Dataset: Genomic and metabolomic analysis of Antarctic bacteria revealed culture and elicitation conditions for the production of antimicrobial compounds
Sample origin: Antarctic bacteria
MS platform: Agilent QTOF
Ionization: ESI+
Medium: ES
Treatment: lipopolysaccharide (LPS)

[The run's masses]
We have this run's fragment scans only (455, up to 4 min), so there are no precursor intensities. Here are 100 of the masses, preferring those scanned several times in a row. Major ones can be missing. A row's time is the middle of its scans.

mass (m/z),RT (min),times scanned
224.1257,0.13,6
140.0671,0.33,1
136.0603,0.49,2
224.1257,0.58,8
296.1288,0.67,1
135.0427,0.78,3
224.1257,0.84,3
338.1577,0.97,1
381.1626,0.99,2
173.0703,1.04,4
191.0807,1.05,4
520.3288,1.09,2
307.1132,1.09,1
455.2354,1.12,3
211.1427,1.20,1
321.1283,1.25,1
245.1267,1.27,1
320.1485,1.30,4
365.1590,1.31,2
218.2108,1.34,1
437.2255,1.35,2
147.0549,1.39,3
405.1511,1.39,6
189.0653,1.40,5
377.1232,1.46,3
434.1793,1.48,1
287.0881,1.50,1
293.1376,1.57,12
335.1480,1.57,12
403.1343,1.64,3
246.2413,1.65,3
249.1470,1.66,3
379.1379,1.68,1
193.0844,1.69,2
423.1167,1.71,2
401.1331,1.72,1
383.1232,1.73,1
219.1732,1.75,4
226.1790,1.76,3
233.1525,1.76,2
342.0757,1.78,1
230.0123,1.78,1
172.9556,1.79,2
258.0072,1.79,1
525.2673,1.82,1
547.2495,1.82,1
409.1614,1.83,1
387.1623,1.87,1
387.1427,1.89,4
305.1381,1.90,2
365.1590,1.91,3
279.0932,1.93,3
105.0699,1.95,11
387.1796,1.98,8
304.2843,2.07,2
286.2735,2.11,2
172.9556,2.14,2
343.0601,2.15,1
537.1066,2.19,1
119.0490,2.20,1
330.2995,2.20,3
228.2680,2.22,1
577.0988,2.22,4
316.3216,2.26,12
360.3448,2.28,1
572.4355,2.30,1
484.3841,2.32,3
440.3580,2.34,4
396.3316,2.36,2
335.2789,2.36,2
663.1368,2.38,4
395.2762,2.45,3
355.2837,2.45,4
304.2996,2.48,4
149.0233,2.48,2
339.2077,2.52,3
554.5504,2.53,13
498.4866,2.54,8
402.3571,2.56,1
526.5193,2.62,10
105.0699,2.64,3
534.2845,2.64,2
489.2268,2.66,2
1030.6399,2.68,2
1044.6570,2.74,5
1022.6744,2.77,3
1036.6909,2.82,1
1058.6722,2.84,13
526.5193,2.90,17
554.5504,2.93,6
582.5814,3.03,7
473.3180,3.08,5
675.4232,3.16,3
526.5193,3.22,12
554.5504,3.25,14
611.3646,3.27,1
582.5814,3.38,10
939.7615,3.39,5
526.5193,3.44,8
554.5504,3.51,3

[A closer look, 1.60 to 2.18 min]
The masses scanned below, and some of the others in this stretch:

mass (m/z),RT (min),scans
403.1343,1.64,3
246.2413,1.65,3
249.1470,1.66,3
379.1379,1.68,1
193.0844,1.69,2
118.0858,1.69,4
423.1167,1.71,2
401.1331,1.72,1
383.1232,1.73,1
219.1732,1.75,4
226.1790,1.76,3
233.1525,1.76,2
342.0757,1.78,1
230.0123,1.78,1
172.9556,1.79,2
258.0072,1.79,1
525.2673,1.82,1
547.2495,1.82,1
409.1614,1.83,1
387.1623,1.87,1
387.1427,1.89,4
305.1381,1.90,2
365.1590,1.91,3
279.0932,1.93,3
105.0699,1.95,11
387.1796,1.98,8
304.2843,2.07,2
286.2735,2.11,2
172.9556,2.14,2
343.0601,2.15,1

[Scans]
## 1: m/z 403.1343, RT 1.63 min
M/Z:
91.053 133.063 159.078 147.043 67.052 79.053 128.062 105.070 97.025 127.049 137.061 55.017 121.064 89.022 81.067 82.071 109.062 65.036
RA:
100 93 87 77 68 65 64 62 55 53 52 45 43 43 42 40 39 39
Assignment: Best ion formula, uncertain: C19H24NaO8+. A better scan would help confirm this.

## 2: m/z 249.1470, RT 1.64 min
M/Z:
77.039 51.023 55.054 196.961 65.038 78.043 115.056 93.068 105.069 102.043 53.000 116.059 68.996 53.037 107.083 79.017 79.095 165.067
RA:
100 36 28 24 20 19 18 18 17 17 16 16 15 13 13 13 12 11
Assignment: Fragment formulas: 77.039 C6H5+, 65.038 C5H5+, 55.054 C4H7+, 51.023 C4H3+. Best ion formula, uncertain: C15H21O3+.
Ranked candidates for C15H20O3 [M+H]+: dodec-11-en-2,4-diynyl 2-methoxyacetate, C=CCCCCCC#CC#CCOC(=O)COC: 0.04; methyl 2-dodec-11-en-2,4-diynoxyacetate, C=CCCCCCC#CC#CCOCC(=O)OC: 0.03; 2-[[4-[2-(cyclopropylmethoxy)ethyl]phenoxy]methyl]oxirane, c1cc(OCC2CO2)ccc1CCOCC1CC1: 0.03; other: 0.90

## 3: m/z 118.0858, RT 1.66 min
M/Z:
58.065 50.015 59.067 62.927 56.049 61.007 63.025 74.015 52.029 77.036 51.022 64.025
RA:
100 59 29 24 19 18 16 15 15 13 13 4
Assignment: Losses from the precursor: C2H4O2 to 58.065. Fragments: 58.065 C3H8N+, 56.049 C3H6N+, 51.022 C4H3+. Best ion formula, uncertain: C5H12NO2+.

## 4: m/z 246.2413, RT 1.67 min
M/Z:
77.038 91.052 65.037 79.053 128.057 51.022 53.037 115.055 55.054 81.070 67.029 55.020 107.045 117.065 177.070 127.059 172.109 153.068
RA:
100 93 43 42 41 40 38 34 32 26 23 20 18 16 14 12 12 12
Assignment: Best ion formula, uncertain: C14H32NO2+. A better scan would help confirm this.

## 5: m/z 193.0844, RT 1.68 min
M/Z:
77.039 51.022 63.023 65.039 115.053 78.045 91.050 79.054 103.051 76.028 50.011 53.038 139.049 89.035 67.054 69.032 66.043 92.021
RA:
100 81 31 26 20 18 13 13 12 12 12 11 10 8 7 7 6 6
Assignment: Composition C11H13O3+; not identified further.
Ranked candidates for C11H12O3 [M+H]+: Allyl phenoxyacetate, C=CCOC(=O)COc1ccccc1: 0.14; Piperonyl acetone, CC(=O)CCc1ccc2c(c1)OCO2: 0.09; other: 0.77

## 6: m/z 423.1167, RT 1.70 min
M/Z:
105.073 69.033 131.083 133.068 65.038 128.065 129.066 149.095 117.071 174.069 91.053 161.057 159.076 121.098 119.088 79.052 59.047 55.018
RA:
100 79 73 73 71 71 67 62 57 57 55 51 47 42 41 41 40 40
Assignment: Small ions: 55.018 C3H3O+.

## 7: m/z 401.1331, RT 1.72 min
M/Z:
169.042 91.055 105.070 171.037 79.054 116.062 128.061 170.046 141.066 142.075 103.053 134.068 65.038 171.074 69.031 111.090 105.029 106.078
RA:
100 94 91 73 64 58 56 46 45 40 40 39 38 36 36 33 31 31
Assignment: Small ions: 91.055 C7H7+, 79.054 C6H7+.

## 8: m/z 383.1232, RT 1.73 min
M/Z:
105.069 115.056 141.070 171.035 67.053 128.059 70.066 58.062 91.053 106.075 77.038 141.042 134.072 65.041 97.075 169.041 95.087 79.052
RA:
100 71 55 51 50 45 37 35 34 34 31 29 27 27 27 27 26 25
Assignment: Small ions: 141.070 C11H9+, 70.066 C4H8N+.

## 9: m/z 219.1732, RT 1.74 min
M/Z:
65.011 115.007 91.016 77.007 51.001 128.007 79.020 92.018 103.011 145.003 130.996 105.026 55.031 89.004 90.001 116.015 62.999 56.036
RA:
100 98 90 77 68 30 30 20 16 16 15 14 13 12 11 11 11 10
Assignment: Composition C15H23O+; not identified further. A better scan would help confirm this. Some main peaks are unassigned, so the spectrum may be mixed.

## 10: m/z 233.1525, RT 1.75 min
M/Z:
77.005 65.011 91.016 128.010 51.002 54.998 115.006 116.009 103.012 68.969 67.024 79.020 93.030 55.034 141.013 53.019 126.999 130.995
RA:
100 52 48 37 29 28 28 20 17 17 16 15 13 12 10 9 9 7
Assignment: Best ion formula, uncertain: C15H21O2+. A better scan would help confirm this. Some main peaks are unassigned, so the spectrum may be mixed.

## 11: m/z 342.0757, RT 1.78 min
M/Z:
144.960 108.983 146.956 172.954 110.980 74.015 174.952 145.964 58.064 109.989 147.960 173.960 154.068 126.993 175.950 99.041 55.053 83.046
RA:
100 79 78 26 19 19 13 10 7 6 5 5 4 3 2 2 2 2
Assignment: Peaks explained: 172.954 C7H3Cl2O+, 144.960 C6H3Cl2+, 58.064 C3H8N+. C15H18Cl2N3O2+; most likely C15H17Cl2N3O2 as [M+H]+. No structure assigned.
Ranked candidates for C15H17Cl2N3O2 [M+H]+: Propiconazole, CCCC1COC(Cn2cncn2)(c2ccc(Cl)cc2Cl)O1: 0.10; other: 0.90

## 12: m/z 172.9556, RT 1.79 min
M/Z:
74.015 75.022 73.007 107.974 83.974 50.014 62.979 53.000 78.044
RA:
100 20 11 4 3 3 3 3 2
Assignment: Reads as inorganic or metal-containing ion. A better scan would help confirm this.

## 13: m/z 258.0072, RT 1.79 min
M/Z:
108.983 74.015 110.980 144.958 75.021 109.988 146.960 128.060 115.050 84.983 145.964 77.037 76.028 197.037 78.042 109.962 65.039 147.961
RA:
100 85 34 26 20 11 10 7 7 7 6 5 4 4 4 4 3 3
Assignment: Assigned product ions: 197.037 C10H10ClO2+, 84.983 C4H2Cl+, 77.037 C6H5+. Best ion formula, uncertain: C11H10Cl2NO2+.

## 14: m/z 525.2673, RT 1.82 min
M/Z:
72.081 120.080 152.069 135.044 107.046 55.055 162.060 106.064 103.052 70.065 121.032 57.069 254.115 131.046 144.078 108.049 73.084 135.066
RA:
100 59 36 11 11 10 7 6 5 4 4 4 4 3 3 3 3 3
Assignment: Small ions: 72.081 C4H10N+, 55.055 C4H7+.

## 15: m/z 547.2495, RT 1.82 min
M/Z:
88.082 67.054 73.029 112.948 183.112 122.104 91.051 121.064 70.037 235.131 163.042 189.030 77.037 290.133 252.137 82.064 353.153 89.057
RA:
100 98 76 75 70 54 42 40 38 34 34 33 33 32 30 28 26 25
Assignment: Small ions: 73.029 C3H5O2+.

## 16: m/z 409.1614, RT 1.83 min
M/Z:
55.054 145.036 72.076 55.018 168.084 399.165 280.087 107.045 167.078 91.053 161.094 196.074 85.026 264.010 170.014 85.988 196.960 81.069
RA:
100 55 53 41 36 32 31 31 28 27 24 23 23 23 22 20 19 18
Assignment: Small ions: 55.054 C4H7+, 55.018 C3H3O+.

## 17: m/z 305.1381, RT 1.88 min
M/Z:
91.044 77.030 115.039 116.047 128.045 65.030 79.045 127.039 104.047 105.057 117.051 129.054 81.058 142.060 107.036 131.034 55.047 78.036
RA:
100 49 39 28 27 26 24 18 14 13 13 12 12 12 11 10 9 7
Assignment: Best ion formula, uncertain: C17H21O5+. A better scan would help confirm this. Some main peaks are unassigned, so the spectrum may be mixed.

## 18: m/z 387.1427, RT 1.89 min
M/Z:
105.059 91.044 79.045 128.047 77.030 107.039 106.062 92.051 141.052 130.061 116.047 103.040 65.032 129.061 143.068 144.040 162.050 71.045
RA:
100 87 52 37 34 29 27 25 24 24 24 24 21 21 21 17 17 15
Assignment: Best ion formula, uncertain: C19H24NaO7+. Another ion of the same compound would help confirm this. Some main peaks are unassigned, so the spectrum may be mixed.

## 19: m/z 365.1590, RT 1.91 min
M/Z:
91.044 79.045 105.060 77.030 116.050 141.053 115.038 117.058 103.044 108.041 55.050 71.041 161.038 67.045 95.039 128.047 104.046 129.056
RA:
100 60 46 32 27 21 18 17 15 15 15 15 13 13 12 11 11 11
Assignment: Best ion formula, uncertain: C19H25O7+. A better scan would help confirm this. Some main peaks are unassigned, so the spectrum may be mixed.

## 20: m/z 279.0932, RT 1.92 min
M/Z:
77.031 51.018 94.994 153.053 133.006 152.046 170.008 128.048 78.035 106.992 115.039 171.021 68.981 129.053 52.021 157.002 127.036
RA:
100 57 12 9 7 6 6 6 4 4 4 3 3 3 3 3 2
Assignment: Best ion formula, uncertain: C8H15N4O7+. A better scan would help confirm this. Some main peaks are unassigned, so the spectrum may be mixed.

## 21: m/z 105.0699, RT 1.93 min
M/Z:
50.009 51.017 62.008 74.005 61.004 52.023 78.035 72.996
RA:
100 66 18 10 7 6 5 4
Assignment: Composition C8H9+; not identified further. Some main peaks are unassigned, so the spectrum may be mixed.

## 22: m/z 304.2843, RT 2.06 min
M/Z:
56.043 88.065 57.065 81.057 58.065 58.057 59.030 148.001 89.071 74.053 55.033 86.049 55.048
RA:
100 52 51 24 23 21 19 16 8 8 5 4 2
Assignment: Best ion formula, uncertain: C17H38NO3+. Another ion of the same compound would help confirm this. Some main peaks are unassigned, so the spectrum may be mixed.

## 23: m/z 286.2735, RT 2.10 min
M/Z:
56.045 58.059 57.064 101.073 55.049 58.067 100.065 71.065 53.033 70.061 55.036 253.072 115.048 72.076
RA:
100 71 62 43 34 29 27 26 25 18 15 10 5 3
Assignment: Best ion formula, uncertain: C17H36NO2+. Some main peaks are unassigned, so the spectrum may be mixed.

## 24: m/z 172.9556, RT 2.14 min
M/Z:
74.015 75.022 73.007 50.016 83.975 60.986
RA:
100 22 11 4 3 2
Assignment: Reads as inorganic or metal-containing ion. A better scan would help confirm this.

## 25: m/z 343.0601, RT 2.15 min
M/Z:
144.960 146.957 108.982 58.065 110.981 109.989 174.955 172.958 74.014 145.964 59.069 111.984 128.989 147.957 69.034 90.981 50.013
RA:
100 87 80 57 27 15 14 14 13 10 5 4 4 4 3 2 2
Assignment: Best ion formula, uncertain: C15H17Cl2N2O3+.

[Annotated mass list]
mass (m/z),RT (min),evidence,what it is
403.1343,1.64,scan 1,tentatively C19H24NaO8+
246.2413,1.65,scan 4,tentatively C14H32NO2+
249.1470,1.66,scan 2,tentatively C15H21O3+
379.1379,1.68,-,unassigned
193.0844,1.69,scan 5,C11H13O3+
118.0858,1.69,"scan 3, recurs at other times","tentatively C5H12NO2+ (perhaps background, or a peak's tail)"
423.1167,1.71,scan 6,unassigned
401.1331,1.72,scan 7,unassigned
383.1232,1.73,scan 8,unassigned
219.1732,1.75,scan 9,probably C15H23O+ (the spectrum may be mixed)
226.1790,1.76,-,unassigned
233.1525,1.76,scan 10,tentatively C15H21O2+ (the spectrum may be mixed)
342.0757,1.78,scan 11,probably C15H17Cl2N3O2 [M+H]+
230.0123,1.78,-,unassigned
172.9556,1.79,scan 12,probably an inorganic or metal-containing ion
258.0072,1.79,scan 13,tentatively C11H10Cl2NO2+
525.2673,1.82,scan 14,unassigned
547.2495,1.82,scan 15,unassigned
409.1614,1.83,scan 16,unassigned
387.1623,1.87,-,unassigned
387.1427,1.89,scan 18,tentatively C19H24NaO7+ (the spectrum may be mixed)
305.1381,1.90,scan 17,tentatively C17H21O5+ (the spectrum may be mixed)
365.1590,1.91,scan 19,tentatively C19H25O7+ (the spectrum may be mixed)
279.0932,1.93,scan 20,tentatively C8H15N4O7+ (the spectrum may be mixed)
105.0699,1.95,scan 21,probably C8H9+ (the spectrum may be mixed)
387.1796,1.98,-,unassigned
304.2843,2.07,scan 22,tentatively C17H38NO3+ (the spectrum may be mixed)
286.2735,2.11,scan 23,tentatively C17H36NO2+ (the spectrum may be mixed)
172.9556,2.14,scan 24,probably an inorganic or metal-containing ion
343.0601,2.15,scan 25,tentatively C15H17Cl2N2O3+